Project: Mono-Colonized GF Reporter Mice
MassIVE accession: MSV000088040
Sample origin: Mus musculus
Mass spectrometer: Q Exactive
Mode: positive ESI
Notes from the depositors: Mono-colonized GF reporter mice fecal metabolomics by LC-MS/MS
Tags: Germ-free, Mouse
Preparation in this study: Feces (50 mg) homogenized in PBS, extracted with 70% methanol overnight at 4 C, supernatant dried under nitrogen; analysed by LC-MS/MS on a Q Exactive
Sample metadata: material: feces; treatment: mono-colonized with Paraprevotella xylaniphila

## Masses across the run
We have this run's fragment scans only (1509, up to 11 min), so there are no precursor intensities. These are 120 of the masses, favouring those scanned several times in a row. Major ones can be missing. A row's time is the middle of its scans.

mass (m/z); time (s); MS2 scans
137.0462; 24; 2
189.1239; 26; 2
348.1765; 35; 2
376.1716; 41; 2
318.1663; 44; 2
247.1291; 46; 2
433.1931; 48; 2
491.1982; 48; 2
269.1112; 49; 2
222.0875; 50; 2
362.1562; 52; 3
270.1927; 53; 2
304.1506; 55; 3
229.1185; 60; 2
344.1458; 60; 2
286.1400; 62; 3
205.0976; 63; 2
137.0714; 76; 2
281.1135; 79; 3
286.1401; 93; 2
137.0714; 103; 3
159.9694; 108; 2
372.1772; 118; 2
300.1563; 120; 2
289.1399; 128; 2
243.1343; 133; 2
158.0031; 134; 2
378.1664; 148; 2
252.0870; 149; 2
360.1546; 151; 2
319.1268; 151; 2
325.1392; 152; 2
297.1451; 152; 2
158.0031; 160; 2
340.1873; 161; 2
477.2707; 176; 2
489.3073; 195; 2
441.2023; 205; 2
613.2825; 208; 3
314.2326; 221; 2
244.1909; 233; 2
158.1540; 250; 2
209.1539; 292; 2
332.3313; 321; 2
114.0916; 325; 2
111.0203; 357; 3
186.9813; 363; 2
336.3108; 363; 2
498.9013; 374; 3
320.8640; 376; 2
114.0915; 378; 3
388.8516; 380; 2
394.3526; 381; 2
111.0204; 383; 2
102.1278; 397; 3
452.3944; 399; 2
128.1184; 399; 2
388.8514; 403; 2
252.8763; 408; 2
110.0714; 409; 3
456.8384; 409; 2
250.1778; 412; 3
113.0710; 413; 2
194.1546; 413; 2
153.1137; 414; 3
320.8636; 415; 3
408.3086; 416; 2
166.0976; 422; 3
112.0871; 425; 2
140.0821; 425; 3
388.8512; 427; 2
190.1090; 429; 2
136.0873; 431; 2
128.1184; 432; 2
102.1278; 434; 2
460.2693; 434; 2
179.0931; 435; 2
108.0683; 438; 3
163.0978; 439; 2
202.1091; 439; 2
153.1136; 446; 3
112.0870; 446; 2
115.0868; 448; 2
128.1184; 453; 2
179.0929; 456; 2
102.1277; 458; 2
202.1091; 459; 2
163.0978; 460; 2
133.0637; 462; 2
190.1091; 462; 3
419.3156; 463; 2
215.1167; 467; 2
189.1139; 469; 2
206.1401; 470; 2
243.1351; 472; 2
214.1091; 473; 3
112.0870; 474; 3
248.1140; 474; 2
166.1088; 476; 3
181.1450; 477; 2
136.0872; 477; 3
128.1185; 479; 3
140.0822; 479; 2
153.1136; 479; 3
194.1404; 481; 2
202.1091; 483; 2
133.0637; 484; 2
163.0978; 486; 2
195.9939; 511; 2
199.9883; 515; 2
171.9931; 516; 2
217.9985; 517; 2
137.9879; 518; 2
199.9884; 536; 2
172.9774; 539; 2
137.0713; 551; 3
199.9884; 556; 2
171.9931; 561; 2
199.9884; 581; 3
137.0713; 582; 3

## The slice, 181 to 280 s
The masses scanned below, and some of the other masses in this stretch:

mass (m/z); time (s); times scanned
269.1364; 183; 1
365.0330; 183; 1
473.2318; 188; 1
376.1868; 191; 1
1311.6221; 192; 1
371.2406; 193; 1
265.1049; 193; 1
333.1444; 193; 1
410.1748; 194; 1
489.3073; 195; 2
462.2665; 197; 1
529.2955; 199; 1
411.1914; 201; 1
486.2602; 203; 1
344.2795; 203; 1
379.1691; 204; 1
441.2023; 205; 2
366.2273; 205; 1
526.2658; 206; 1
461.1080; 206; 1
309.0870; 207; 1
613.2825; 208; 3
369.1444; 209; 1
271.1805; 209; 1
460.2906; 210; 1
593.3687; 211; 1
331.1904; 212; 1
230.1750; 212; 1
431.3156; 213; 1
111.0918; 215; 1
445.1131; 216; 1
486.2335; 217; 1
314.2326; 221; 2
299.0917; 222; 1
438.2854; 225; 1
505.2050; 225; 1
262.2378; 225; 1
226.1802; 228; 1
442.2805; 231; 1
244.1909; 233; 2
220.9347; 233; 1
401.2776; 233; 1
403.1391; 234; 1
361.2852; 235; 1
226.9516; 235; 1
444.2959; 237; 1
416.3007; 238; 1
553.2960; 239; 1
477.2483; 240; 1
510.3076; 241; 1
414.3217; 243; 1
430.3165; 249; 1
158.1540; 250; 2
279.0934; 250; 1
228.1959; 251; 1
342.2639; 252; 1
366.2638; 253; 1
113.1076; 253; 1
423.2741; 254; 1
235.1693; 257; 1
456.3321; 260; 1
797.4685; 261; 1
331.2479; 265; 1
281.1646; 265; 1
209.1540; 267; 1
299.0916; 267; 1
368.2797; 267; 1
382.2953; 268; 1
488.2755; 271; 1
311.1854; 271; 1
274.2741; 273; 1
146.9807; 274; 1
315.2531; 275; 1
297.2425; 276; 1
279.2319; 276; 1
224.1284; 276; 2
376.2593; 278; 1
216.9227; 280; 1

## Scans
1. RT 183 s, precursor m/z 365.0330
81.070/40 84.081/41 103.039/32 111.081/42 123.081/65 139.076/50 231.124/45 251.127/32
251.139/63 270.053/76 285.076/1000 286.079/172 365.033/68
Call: Ion C16H13O8S+, likely [M+H]+ of C16H12O8S; structure open.
Assigned peaks:
- m/z 365.033 C16H13O8S+ precursor
- m/z 285.076 C16H13O5+ (loss of SO3)

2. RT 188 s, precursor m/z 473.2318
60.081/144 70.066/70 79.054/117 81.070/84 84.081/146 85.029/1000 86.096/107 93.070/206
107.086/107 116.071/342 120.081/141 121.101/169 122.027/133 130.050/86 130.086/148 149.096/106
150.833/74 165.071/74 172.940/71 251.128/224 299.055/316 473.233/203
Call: Best ion formula, uncertain: C22H37N2O7S+.
Structure candidates for C22H36N2O7S [M+H]+, most likely first:
- CCC=CCC=CC(CC(=O)OC(CC(=O)[O-])C[N+](C)(C)C)SCC(NC(C)=O)C(=O)O (in silico), p=0.13
- other, p=0.87
Assigned peaks:
- m/z 473.233 C22H37N2O7S+ precursor
- m/z 251.128 C14H19O4+
- m/z 165.071 C13H9+
- m/z 149.096 C10H13O+
- m/z 130.086 C6H12NO2+
- m/z 130.050 C5H8NO3+
- m/z 122.027 C3H8NO2S+
- m/z 121.101 C9H13+
- m/z 120.081 C8H10N+
- m/z 116.071 C5H10NO2+
- m/z 107.086 C8H11+
- m/z 93.070 C7H9+
- m/z 86.096 C5H12N+
- m/z 85.029 C4H5O2+
- m/z 84.081 C5H10N+
- m/z 81.070 C6H9+
- m/z 79.054 C6H7+
- m/z 70.066 C4H8N+
- m/z 60.081 C3H10N+

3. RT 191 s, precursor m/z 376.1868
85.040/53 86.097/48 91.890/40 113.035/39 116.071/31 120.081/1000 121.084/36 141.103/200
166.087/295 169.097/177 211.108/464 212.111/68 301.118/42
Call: Ion C19H26N3O5+, likely [M+H]+ of C19H25N3O5; structure open.
Structure candidates for C19H25N3O5 [M+H]+, most likely first:
- CC(C)CC1NC(=O)C(CC(=O)NC(Cc2ccccc2)C(=O)O)NC1=O (in silico), p=0.22
- other, p=0.78
Assigned peaks:
- m/z 301.118 C16H17N2O4+ (loss of C3H9NO)
- m/z 211.108 C10H15N2O3+
- m/z 169.097 C8H13N2O2+
- m/z 166.087 C9H12NO2+
- m/z 141.103 C7H13N2O+
- m/z 120.081 C8H10N+
- m/z 86.097 C5H12N+
- m/z 85.040 C3H5N2O+

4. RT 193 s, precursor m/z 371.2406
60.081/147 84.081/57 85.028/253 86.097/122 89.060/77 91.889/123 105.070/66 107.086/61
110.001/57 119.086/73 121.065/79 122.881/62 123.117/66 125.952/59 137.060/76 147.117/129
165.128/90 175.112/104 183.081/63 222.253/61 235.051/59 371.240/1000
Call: Small ions: 165.128 C11H17O+, 147.117 C11H15+, 123.117 C9H15+, 119.086 C9H11+, 107.086 C8H11+, 105.070 C8H9+, 89.060 C4H9O2+, 86.097 C5H12N+, 85.028 C4H5O2+, 84.081 C5H10N+, 60.081 C3H10N+.

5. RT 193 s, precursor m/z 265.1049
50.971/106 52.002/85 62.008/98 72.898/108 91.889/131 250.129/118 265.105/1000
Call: Composition C12H18NaO5+; not identified further. This ion alone may not settle the call.

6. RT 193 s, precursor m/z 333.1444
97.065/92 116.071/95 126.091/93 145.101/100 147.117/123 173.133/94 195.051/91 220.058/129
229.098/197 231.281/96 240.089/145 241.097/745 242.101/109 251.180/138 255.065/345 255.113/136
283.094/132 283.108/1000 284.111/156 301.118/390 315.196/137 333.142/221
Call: Ion C17H21N2O5+, likely [M+H]+ of C17H20N2O5; structure open. This scan alone may not settle the call.
Assigned peaks:
- m/z 333.142 C17H21N2O5+ precursor
- m/z 301.118 C16H17N2O4+ (loss of CH4O)
- m/z 283.108 C16H15N2O3+
- m/z 255.113 C15H15N2O2+ (loss of C2H6O3)
- m/z 255.065 C15H11O4+
- m/z 241.097 C14H13N2O2+ (loss of C3H8O3)
- m/z 240.089 C14H12N2O2+•
- m/z 229.098 C13H13N2O2+
- m/z 173.133 C13H17+
- m/z 147.117 C11H15+
- m/z 145.101 C11H13+
- m/z 126.091 C7H12NO+
- m/z 116.071 C5H10NO2+
- m/z 97.065 C6H9O+

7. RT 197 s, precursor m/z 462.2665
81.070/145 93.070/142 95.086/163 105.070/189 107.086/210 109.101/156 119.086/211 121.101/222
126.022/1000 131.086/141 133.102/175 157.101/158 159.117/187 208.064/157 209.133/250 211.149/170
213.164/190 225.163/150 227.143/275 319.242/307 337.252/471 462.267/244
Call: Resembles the [M+H-2H2O]+ spectrum of (((7a,12b)-7,12-dihydroxy-24-oxocholan-24-yl)amino)ethanesulfonic acid (CC(CCC(=O)NCCS(=O)(=O)O)C1CCC2C3C(O)CC4CCCCC4(C)C3CC(O)C12C, m/z 464.2829); the precursor differs by -H2. Ion formula C26H40NO4S+. Treat the relationship as a lead only.
Assigned peaks:
- m/z 462.267 C26H40NO4S+ precursor
- m/z 337.252 C24H33O+
- m/z 319.242 C24H31+
- m/z 227.143 C16H19O+
- m/z 225.163 C17H21+
- m/z 213.164 C16H21+
- m/z 211.149 C16H19+
- m/z 209.133 C16H17+
- m/z 208.064 C7H14NO4S+
- m/z 159.117 C12H15+
- m/z 157.101 C12H13+
- m/z 133.102 C10H13+
- m/z 131.086 C10H11+
- m/z 126.022 C2H8NO3S+
- m/z 121.101 C9H13+
- m/z 119.086 C9H11+
- m/z 109.101 C8H13+
- m/z 107.086 C8H11+
- m/z 105.070 C8H9+
- m/z 95.086 C7H11+
- m/z 93.070 C7H9+
- m/z 81.070 C6H9+

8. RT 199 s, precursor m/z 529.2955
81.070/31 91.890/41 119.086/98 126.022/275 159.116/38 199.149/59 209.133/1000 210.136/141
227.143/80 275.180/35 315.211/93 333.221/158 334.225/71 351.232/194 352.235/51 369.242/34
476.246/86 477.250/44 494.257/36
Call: Ion C26H45N2O7S+, likely [M+NH4]+ of C26H41NO7S; structure open.
Assigned peaks:
- m/z 476.246 C26H38NO5S+ (loss of 2 H2O + NH3)
- m/z 227.143 C16H19O+
- m/z 199.149 C15H19+
- m/z 126.022 C2H8NO3S+
- m/z 119.086 C9H11+

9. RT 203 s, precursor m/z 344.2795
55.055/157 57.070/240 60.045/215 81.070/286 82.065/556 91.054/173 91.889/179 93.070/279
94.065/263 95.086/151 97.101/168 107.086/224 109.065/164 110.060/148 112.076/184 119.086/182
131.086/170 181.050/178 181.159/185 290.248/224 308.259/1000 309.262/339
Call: Composition C19H38NO4+; not identified further.
Assigned peaks:
- m/z 308.259 C19H34NO2+ (loss of 2 H2O)
- m/z 290.248 C19H32NO+ (loss of 3 H2O)
- m/z 181.159 C12H21O+
- m/z 131.086 C10H11+
- m/z 119.086 C9H11+
- m/z 112.076 C6H10NO+
- m/z 110.060 C6H8NO+
- m/z 109.065 C7H9O+
- m/z 107.086 C8H11+
- m/z 97.101 C7H13+
- m/z 95.086 C7H11+
- m/z 94.065 C6H8N+
- m/z 93.070 C7H9+
- m/z 91.054 C7H7+
- m/z 82.065 C5H8N+
- m/z 81.070 C6H9+
- m/z 60.045 C2H6NO+
- m/z 57.070 C4H9+
- m/z 55.055 C4H7+

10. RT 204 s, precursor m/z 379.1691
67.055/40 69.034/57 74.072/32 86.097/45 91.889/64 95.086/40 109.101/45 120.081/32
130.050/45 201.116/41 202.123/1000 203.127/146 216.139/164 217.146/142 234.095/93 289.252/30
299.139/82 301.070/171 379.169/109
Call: Small ions: 69.034 C4H5O+. Formula candidates: C19H27N2O4S+, score 0.11.

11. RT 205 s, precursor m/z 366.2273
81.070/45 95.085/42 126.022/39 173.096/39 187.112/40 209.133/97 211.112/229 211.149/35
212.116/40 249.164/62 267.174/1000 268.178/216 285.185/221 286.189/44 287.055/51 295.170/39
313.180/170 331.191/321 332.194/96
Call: Ion C20H32NO5+, likely [M+NH4]+ of C20H28O5; structure open. Class: Prenol lipids.
Assigned peaks:
- m/z 331.191 C20H27O4+ (loss of H2O + NH3)
- m/z 313.180 C20H25O3+ (loss of 2 H2O + NH3)
- m/z 285.185 C19H25O2+
- m/z 267.174 C19H23O+
- m/z 249.164 C19H21+
- m/z 95.085 C7H11+
- m/z 81.070 C6H9+

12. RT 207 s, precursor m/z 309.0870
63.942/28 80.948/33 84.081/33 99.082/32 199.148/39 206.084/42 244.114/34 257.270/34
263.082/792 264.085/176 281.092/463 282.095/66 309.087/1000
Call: Likely Flazin, O=C(O)c1cc2c([nH]c3ccccc32)c(-c2ccc(CO)o2)n1 (C17H12N2O4, [M+H]+).
Structure candidates for C17H12N2O4 [M+H]+, most likely first:
- Flazin, O=C(O)c1cc2c([nH]c3ccccc32)c(-c2ccc(CO)o2)n1, p=0.74
- other, p=0.26
Assigned peaks:
- m/z 309.087 C17H13N2O4+ precursor
- m/z 281.092 C16H13N2O3+ (loss of CO)
- m/z 263.082 C16H11N2O2+ (loss of CH2O2)

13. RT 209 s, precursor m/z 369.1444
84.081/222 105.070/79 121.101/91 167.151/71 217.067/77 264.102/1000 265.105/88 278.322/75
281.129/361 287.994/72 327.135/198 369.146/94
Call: Mass differences fit C2H2O to 327.135. Small ions: 121.101 C9H13+, 105.070 C8H9+, 84.081 C5H10N+.

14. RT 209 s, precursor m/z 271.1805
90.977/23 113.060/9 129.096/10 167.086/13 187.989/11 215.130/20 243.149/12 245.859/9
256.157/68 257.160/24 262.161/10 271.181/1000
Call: Best ion formula, uncertain: C17H23N2O+.
Assigned peaks:
- m/z 271.181 C17H23N2O+ precursor
- m/z 256.157 C16H20N2O+•
- m/z 243.149 C15H19N2O+ (loss of C2H4)
- m/z 215.130 C14H17NO+•
- m/z 167.086 C13H11+

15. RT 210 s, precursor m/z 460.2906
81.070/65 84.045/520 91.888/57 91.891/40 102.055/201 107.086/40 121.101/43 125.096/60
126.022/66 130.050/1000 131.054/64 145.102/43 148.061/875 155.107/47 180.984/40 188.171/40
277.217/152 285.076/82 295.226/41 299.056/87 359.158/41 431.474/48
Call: Ion C23H42NO8+, likely [M+H]+ of C23H41NO8; structure open.
Assigned peaks:
- m/z 295.226 C18H31O3+
- m/z 277.217 C18H29O2+
- m/z 155.107 C9H15O2+
- m/z 148.061 C5H10NO4+
- m/z 145.102 C11H13+
- m/z 130.050 C5H8NO3+
- m/z 125.096 C8H13O+
- m/z 121.101 C9H13+
- m/z 102.055 C4H8NO2+
- m/z 84.045 C4H6NO+
- m/z 81.070 C6H9+

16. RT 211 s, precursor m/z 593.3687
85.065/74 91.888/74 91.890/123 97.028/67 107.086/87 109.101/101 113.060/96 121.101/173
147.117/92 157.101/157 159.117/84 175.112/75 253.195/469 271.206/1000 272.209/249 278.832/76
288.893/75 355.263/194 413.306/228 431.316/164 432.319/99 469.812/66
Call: Ion C33H53O9+, likely [M+H]+ of C33H52O9; structure open.
Assigned peaks:
- m/z 431.316 C27H43O4+
- m/z 413.306 C27H41O3+
- m/z 355.263 C24H35O2+
- m/z 271.206 C19H27O+
- m/z 253.195 C19H25+
- m/z 175.112 C12H15O+
- m/z 159.117 C12H15+
- m/z 157.101 C12H13+
- m/z 147.117 C11H15+
- m/z 121.101 C9H13+
- m/z 113.060 C6H9O2+
- m/z 109.101 C8H13+
- m/z 107.086 C8H11+
- m/z 97.028 C5H5O2+
- m/z 85.065 C5H9O+

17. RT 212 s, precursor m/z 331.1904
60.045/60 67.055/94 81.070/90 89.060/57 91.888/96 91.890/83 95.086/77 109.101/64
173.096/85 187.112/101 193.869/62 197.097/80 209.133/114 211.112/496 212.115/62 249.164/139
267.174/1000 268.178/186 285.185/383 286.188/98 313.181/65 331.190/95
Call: Tentatively 15-Hydroxy-7-oxodehydroabietic acid, CC(C)(O)c1ccc2c(c1)C(=O)CC1C(C)(C(=O)O)CCCC21C or a related isomer (C20H26O4, [M+H]+). Class: Prenol lipids.
Structure candidates for C20H26O4 [M+H]+, most likely first:
- 15-Hydroxy-7-oxodehydroabietic acid, CC(C)(O)c1ccc2c(c1)C(=O)CC1C(C)(C(=O)O)CCCC21C, p=0.23
- C=C(CO)c1ccc2c(c1)C(O)CC1C(C)(C(=O)O)CCCC21C, p=0.12
- other, p=0.65
Assigned peaks:
- m/z 331.190 C20H27O4+ precursor
- m/z 313.181 C20H25O3+ (loss of H2O)
- m/z 285.185 C19H25O2+ (loss of CH2O2)
- m/z 267.174 C19H23O+ (loss of CH2O2 + H2O)
- m/z 249.164 C19H21+
- m/z 211.112 C15H15O+
- m/z 209.133 C16H17+
- m/z 197.097 C14H13O+
- m/z 187.112 C13H15O+
- m/z 173.096 C12H13O+
- m/z 109.101 C8H13+
- m/z 95.086 C7H11+
- m/z 81.070 C6H9+
- m/z 67.055 C5H7+

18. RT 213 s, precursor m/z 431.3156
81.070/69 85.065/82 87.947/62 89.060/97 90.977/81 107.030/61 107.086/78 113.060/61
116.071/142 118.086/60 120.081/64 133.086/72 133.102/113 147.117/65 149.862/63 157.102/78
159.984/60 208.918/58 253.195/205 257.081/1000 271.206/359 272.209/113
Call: Ion C27H43O4+, likely [M+H]+ of C27H42O4; structure open. Much of the strong signal is not assigned to this ion.

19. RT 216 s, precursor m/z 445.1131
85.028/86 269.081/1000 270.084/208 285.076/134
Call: Ion C22H21O10+, likely [M+H]+ of C22H20O10; structure open.
Assigned peaks:
- m/z 285.076 C16H13O5+
- m/z 269.081 C16H13O4+
- m/z 85.028 C4H5O2+

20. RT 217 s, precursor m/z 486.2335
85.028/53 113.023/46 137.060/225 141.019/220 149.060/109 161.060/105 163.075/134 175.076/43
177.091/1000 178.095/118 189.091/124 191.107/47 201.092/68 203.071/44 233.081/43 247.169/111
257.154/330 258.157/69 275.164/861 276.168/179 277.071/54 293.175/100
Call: Ion C23H36NO10+, likely [M+NH4]+ of C23H32O10; structure open.
Assigned peaks:
- m/z 293.175 C17H25O4+
- m/z 275.164 C17H23O3+
- m/z 257.154 C17H21O2+
- m/z 247.169 C16H23O2+
- m/z 233.081 C13H13O4+
- m/z 203.071 C12H11O3+
- m/z 201.092 C13H13O2+
- m/z 191.107 C12H15O2+
- m/z 189.091 C12H13O2+
- m/z 177.091 C11H13O2+
- m/z 175.076 C11H11O2+
- m/z 163.075 C10H11O2+
- m/z 161.060 C10H9O2+
- m/z 149.060 C9H9O2+
- m/z 141.019 C6H5O4+
- m/z 137.060 C8H9O2+
- m/z 113.023 C5H5O3+
- m/z 85.028 C4H5O2+

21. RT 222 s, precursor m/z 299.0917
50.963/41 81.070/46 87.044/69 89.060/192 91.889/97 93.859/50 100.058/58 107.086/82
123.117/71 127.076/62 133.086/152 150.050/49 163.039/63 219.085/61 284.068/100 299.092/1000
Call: Best ion formula, uncertain: C17H15O5+.

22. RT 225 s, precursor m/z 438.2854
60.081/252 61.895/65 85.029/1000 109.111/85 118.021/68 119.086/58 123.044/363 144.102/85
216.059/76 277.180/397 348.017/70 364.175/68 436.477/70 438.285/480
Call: Lipid: CAR 17:4;O2 (C24H39NO6, [M+H]+).
Assigned peaks:
- m/z 438.285 C24H40NO6+ precursor
- m/z 277.180 C17H25O3+
- m/z 144.102 C7H14NO2+
- m/z 123.044 C7H7O2+
- m/z 119.086 C9H11+
- m/z 85.029 C4H5O2+
- m/z 60.081 C3H10N+

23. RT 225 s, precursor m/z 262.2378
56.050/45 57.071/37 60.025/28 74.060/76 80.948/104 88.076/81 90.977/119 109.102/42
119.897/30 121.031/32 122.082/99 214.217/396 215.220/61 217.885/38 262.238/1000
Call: Composition C14H32NO3+; not identified further. Class: Organonitrogen compounds.
Structure candidates for C14H32NO3 [M]+, most likely first:
- CCCCCCCCCC[N+](O)(CCO)CCO (in silico), p=0.15
- other, p=0.85
Assigned peaks:
- m/z 262.238 C14H32NO3+ precursor
- m/z 214.217 C13H28NO+ (loss of CH4O2)
- m/z 122.082 C4H12NO3+
- m/z 109.102 C8H13+
- m/z 88.076 C4H10NO+
- m/z 74.060 C3H8NO+
- m/z 57.071 C4H9+
- m/z 56.050 C3H6N+

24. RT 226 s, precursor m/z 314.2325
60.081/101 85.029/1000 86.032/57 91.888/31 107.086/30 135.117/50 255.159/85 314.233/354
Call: Fragments are those of a acylcarnitine. Mass fits CAR 10:1, C17H31NO4, as [M+H]+.
Assigned peaks:
- m/z 314.233 C17H32NO4+ precursor
- m/z 255.159 C14H23O4+ (loss of C3H9N)
- m/z 135.117 C10H15+
- m/z 85.029 C4H5O2+
- m/z 60.081 C3H10N+

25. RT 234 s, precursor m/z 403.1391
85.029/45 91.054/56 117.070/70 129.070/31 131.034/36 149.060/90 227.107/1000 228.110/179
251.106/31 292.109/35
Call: Ion C21H23O8+, likely [M+H]+ of C21H22O8; structure open.
Structure candidates for C21H22O8 [M+H]+, most likely first:
- COc1cc(C=Cc2ccccc2)cc(OC2OC(C(=O)O)C(O)C(O)C2O)c1 (in silico), p=0.14
- other, p=0.86
Assigned peaks:
- m/z 227.107 C15H15O2+
- m/z 149.060 C9H9O2+
- m/z 117.070 C9H9+
- m/z 91.054 C7H7+
- m/z 85.029 C4H5O2+

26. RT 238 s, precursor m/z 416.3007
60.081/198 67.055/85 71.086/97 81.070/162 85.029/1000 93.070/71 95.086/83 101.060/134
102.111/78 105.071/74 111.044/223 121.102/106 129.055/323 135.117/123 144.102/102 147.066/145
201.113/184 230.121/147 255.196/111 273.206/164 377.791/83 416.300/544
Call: acylcarnitine; CAR 15:1;O2; C22H41NO6; [M+H]+.
Assigned peaks:
- m/z 416.300 C22H42NO6+ precursor
- m/z 273.206 C15H29O4+
- m/z 255.196 C15H27O3+
- m/z 201.113 C10H17O4+
- m/z 147.066 C6H11O4+
- m/z 144.102 C7H14NO2+
- m/z 135.117 C10H15+
- m/z 129.055 C6H9O3+
- m/z 121.102 C9H13+
- m/z 111.044 C6H7O2+
- m/z 105.071 C8H9+
- m/z 101.060 C5H9O2+
- m/z 95.086 C7H11+
- m/z 93.070 C7H9+
- m/z 85.029 C4H5O2+
- m/z 81.070 C6H9+
- m/z 71.086 C5H11+
- m/z 67.055 C5H7+
- m/z 60.081 C3H10N+

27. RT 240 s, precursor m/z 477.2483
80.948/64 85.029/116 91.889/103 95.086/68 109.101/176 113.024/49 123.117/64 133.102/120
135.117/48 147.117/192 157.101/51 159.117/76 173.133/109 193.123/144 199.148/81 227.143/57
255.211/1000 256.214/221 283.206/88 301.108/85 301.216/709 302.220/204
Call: Composition C26H37O8+; not identified further.
Assigned peaks:
- m/z 301.216 C20H29O2+
- m/z 301.108 C17H17O5+
- m/z 283.206 C20H27O+
- m/z 255.211 C19H27+
- m/z 227.143 C16H19O+
- m/z 199.148 C15H19+
- m/z 193.123 C12H17O2+
- m/z 173.133 C13H17+
- m/z 159.117 C12H15+
- m/z 157.101 C12H13+
- m/z 147.117 C11H15+
- m/z 135.117 C10H15+
- m/z 133.102 C10H13+
- m/z 123.117 C9H15+
- m/z 113.024 C5H5O3+
- m/z 109.101 C8H13+
- m/z 95.086 C7H11+
- m/z 85.029 C4H5O2+

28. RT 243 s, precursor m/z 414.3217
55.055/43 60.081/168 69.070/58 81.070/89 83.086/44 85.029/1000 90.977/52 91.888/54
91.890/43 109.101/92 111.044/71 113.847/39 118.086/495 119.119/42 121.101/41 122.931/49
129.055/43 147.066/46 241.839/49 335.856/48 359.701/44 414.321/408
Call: Fragments are those of a acylcarnitine. Mass fits CAR 16:1;O, C23H43NO5, as [M+H]+.
Assigned peaks:
- m/z 414.321 C23H44NO5+ precursor
- m/z 147.066 C6H11O4+
- m/z 129.055 C6H9O3+
- m/z 121.101 C9H13+
- m/z 118.086 C5H12NO2+
- m/z 111.044 C6H7O2+
- m/z 109.101 C8H13+
- m/z 85.029 C4H5O2+
- m/z 83.086 C6H11+
- m/z 81.070 C6H9+
- m/z 69.070 C5H9+
- m/z 60.081 C3H10N+
- m/z 55.055 C4H7+

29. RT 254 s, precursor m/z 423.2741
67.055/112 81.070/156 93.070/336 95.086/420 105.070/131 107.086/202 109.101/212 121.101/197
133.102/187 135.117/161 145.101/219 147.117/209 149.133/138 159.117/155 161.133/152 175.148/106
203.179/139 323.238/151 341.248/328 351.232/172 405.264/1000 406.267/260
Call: Ion C24H39O6+, likely [M+H]+ of C24H38O6; structure open.
Assigned peaks:
- m/z 405.264 C24H37O5+ (loss of H2O)
- m/z 351.232 C24H31O2+
- m/z 341.248 C23H33O2+
- m/z 323.238 C23H31O+
- m/z 203.179 C15H23+
- m/z 175.148 C13H19+
- m/z 161.133 C12H17+
- m/z 159.117 C12H15+
- m/z 149.133 C11H17+
- m/z 147.117 C11H15+
- m/z 145.101 C11H13+
- m/z 135.117 C10H15+
- m/z 133.102 C10H13+
- m/z 121.101 C9H13+
- m/z 109.101 C8H13+
- m/z 107.086 C8H11+
- m/z 105.070 C8H9+
- m/z 95.086 C7H11+
- m/z 93.070 C7H9+
- m/z 81.070 C6H9+
- m/z 67.055 C5H7+

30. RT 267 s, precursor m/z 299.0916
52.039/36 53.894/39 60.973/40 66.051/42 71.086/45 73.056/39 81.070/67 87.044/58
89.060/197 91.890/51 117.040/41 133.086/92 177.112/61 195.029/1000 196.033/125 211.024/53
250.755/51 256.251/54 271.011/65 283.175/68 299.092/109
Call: Ion C17H15O5+, likely [M+H]+ of C17H14O5; structure open.
Structure candidates for C17H14O5 [M+H]+, most likely first:
- Lawinal, Cc1c(O)c(C=O)c2c(c1O)C(=O)CC(c1ccccc1)O2, p=0.04
- O=Cc1c(O)c(C=O)c2c(c1O)CCC(c1ccccc1)O2, p=0.04
- 8-formyl7-hydroxy-5-methoxyflavanone, COc1cc(O)c(C=O)c2c1C(=O)CC(c1ccccc1)O2, p=0.03
- other, p=0.89
Assigned peaks:
- m/z 299.092 C17H15O5+ precursor
- m/z 195.029 C9H7O5+
- m/z 87.044 C4H7O2+
- m/z 81.070 C6H9+

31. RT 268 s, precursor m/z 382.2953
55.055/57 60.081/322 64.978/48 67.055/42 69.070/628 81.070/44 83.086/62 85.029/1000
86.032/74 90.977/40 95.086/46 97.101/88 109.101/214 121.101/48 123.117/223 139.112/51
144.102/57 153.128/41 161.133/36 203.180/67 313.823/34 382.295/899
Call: Level 3: related to CAR 18:2, with -C3H6 (-42.0470 Da). That gives C22H39NO4 ([M+H]+). Probably C3H6 fewer (shorter chain); the site is not known. Treat the relationship as a lead only.
Assigned peaks:
- m/z 382.295 C22H40NO4+ precursor
- m/z 203.180 C15H23+
- m/z 161.133 C12H17+
- m/z 144.102 C7H14NO2+
- m/z 123.117 C9H15+
- m/z 121.101 C9H13+
- m/z 109.101 C8H13+
- m/z 97.101 C7H13+
- m/z 95.086 C7H11+
- m/z 85.029 C4H5O2+
- m/z 83.086 C6H11+
- m/z 81.070 C6H9+
- m/z 69.070 C5H9+
- m/z 67.055 C5H7+
- m/z 60.081 C3H10N+
- m/z 55.055 C4H7+

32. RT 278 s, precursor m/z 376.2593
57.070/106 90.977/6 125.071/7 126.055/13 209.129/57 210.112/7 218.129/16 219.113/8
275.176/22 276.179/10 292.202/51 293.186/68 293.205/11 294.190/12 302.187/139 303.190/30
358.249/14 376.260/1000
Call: Composition C21H34N3O3+; not identified further.
Assigned peaks:
- m/z 376.260 C21H34N3O3+ precursor
- m/z 358.249 C21H32N3O2+ (loss of H2O)
- m/z 302.187 C17H24N3O2+ (loss of C4H10O)
- m/z 293.186 C16H25N2O3+ (loss of C5H9N)
- m/z 292.202 C16H26N3O2+ (loss of C5H8O)
- m/z 275.176 C16H23N2O2+
- m/z 219.113 C12H15N2O2+
- m/z 218.129 C12H16N3O+
- m/z 210.112 C11H16NO3+
- m/z 209.129 C11H17N2O2+
- m/z 126.055 C6H8NO2+
- m/z 125.071 C6H9N2O+
- m/z 57.070 C4H9+

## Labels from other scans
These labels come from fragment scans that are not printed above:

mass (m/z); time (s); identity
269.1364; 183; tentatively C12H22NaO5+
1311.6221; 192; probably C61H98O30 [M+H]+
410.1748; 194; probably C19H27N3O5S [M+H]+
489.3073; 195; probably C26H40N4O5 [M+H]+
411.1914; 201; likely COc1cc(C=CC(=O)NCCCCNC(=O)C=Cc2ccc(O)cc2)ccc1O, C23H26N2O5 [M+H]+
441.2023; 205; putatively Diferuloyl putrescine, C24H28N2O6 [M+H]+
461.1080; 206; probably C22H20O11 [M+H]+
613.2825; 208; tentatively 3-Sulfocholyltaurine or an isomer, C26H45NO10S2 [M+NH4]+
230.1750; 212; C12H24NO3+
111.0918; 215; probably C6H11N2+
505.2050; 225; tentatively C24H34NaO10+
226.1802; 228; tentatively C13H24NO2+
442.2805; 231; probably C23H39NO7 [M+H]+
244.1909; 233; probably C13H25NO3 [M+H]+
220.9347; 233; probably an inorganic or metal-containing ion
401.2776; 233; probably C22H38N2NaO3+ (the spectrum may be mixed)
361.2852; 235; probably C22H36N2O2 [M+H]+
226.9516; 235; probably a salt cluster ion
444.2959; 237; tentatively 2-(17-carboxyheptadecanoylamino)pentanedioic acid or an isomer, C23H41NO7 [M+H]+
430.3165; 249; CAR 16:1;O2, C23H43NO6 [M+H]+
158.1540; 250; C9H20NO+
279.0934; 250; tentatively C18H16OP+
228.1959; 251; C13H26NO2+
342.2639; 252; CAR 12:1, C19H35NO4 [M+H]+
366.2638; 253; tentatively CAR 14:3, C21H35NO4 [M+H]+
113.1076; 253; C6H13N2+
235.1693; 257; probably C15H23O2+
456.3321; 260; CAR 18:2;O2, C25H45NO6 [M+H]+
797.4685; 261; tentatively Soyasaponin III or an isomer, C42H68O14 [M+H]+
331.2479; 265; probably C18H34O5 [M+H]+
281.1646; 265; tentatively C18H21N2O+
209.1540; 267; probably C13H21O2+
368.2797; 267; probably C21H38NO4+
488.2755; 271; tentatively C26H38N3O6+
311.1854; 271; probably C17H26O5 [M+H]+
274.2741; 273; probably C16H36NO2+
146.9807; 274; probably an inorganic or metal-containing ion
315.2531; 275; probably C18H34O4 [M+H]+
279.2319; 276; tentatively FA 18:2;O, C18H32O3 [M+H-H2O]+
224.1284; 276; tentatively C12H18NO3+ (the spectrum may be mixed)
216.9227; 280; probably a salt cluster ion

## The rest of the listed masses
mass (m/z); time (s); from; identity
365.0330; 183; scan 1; probably C16H12O8S [M+H]+
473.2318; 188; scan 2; tentatively C22H37N2O7S+
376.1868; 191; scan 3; probably C19H25N3O5 [M+H]+
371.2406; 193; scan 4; unknown
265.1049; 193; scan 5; probably C12H18NaO5+
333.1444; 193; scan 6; probably C17H20N2O5 [M+H]+
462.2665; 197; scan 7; C26H40NO4S+
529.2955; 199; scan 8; probably C26H41NO7S [M+NH4]+
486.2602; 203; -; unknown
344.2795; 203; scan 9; C19H38NO4+
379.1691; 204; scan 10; unknown
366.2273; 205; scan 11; probably C20H28O5 [M+NH4]+
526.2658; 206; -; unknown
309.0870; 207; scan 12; likely Flazin, C17H12N2O4 [M+H]+
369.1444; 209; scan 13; unknown
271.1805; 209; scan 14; tentatively C17H23N2O+
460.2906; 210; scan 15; probably C23H41NO8 [M+H]+
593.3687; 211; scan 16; probably C33H52O9 [M+H]+
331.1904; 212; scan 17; tentatively 15-Hydroxy-7-oxodehydroabietic acid or an isomer, C20H26O4 [M+H]+
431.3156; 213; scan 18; probably C27H42O4 [M+H]+ (the spectrum may be mixed)
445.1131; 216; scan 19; probably C22H20O10 [M+H]+
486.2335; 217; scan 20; probably C23H32O10 [M+NH4]+
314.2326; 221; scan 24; CAR 10:1, C17H31NO4 [M+H]+
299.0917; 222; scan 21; tentatively C17H15O5+
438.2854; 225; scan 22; CAR 17:4;O2, C24H39NO6 [M+H]+
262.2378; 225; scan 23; C14H32NO3+
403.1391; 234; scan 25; probably C21H22O8 [M+H]+
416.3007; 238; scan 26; CAR 15:1;O2, C22H41NO6 [M+H]+
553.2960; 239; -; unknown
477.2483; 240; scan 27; C26H37O8+
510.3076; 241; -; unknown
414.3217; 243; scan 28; CAR 16:1;O, C23H43NO5 [M+H]+
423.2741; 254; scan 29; probably C24H38O6 [M+H]+
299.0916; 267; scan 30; probably C17H14O5 [M+H]+
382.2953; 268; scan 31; probably C22H39NO4 [M+H]+
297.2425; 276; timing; probably [M+H]+ of the molecule that gives 279.2319 (tentatively FA 18:2;O)
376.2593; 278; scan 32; C21H34N3O3+

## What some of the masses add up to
- At 276 s, 2 masses probably come from one molecule, tentatively FA 18:2;O (C18H32O3): 279.2319 [M+H-H2O]+ and 297.2425 [M+H]+.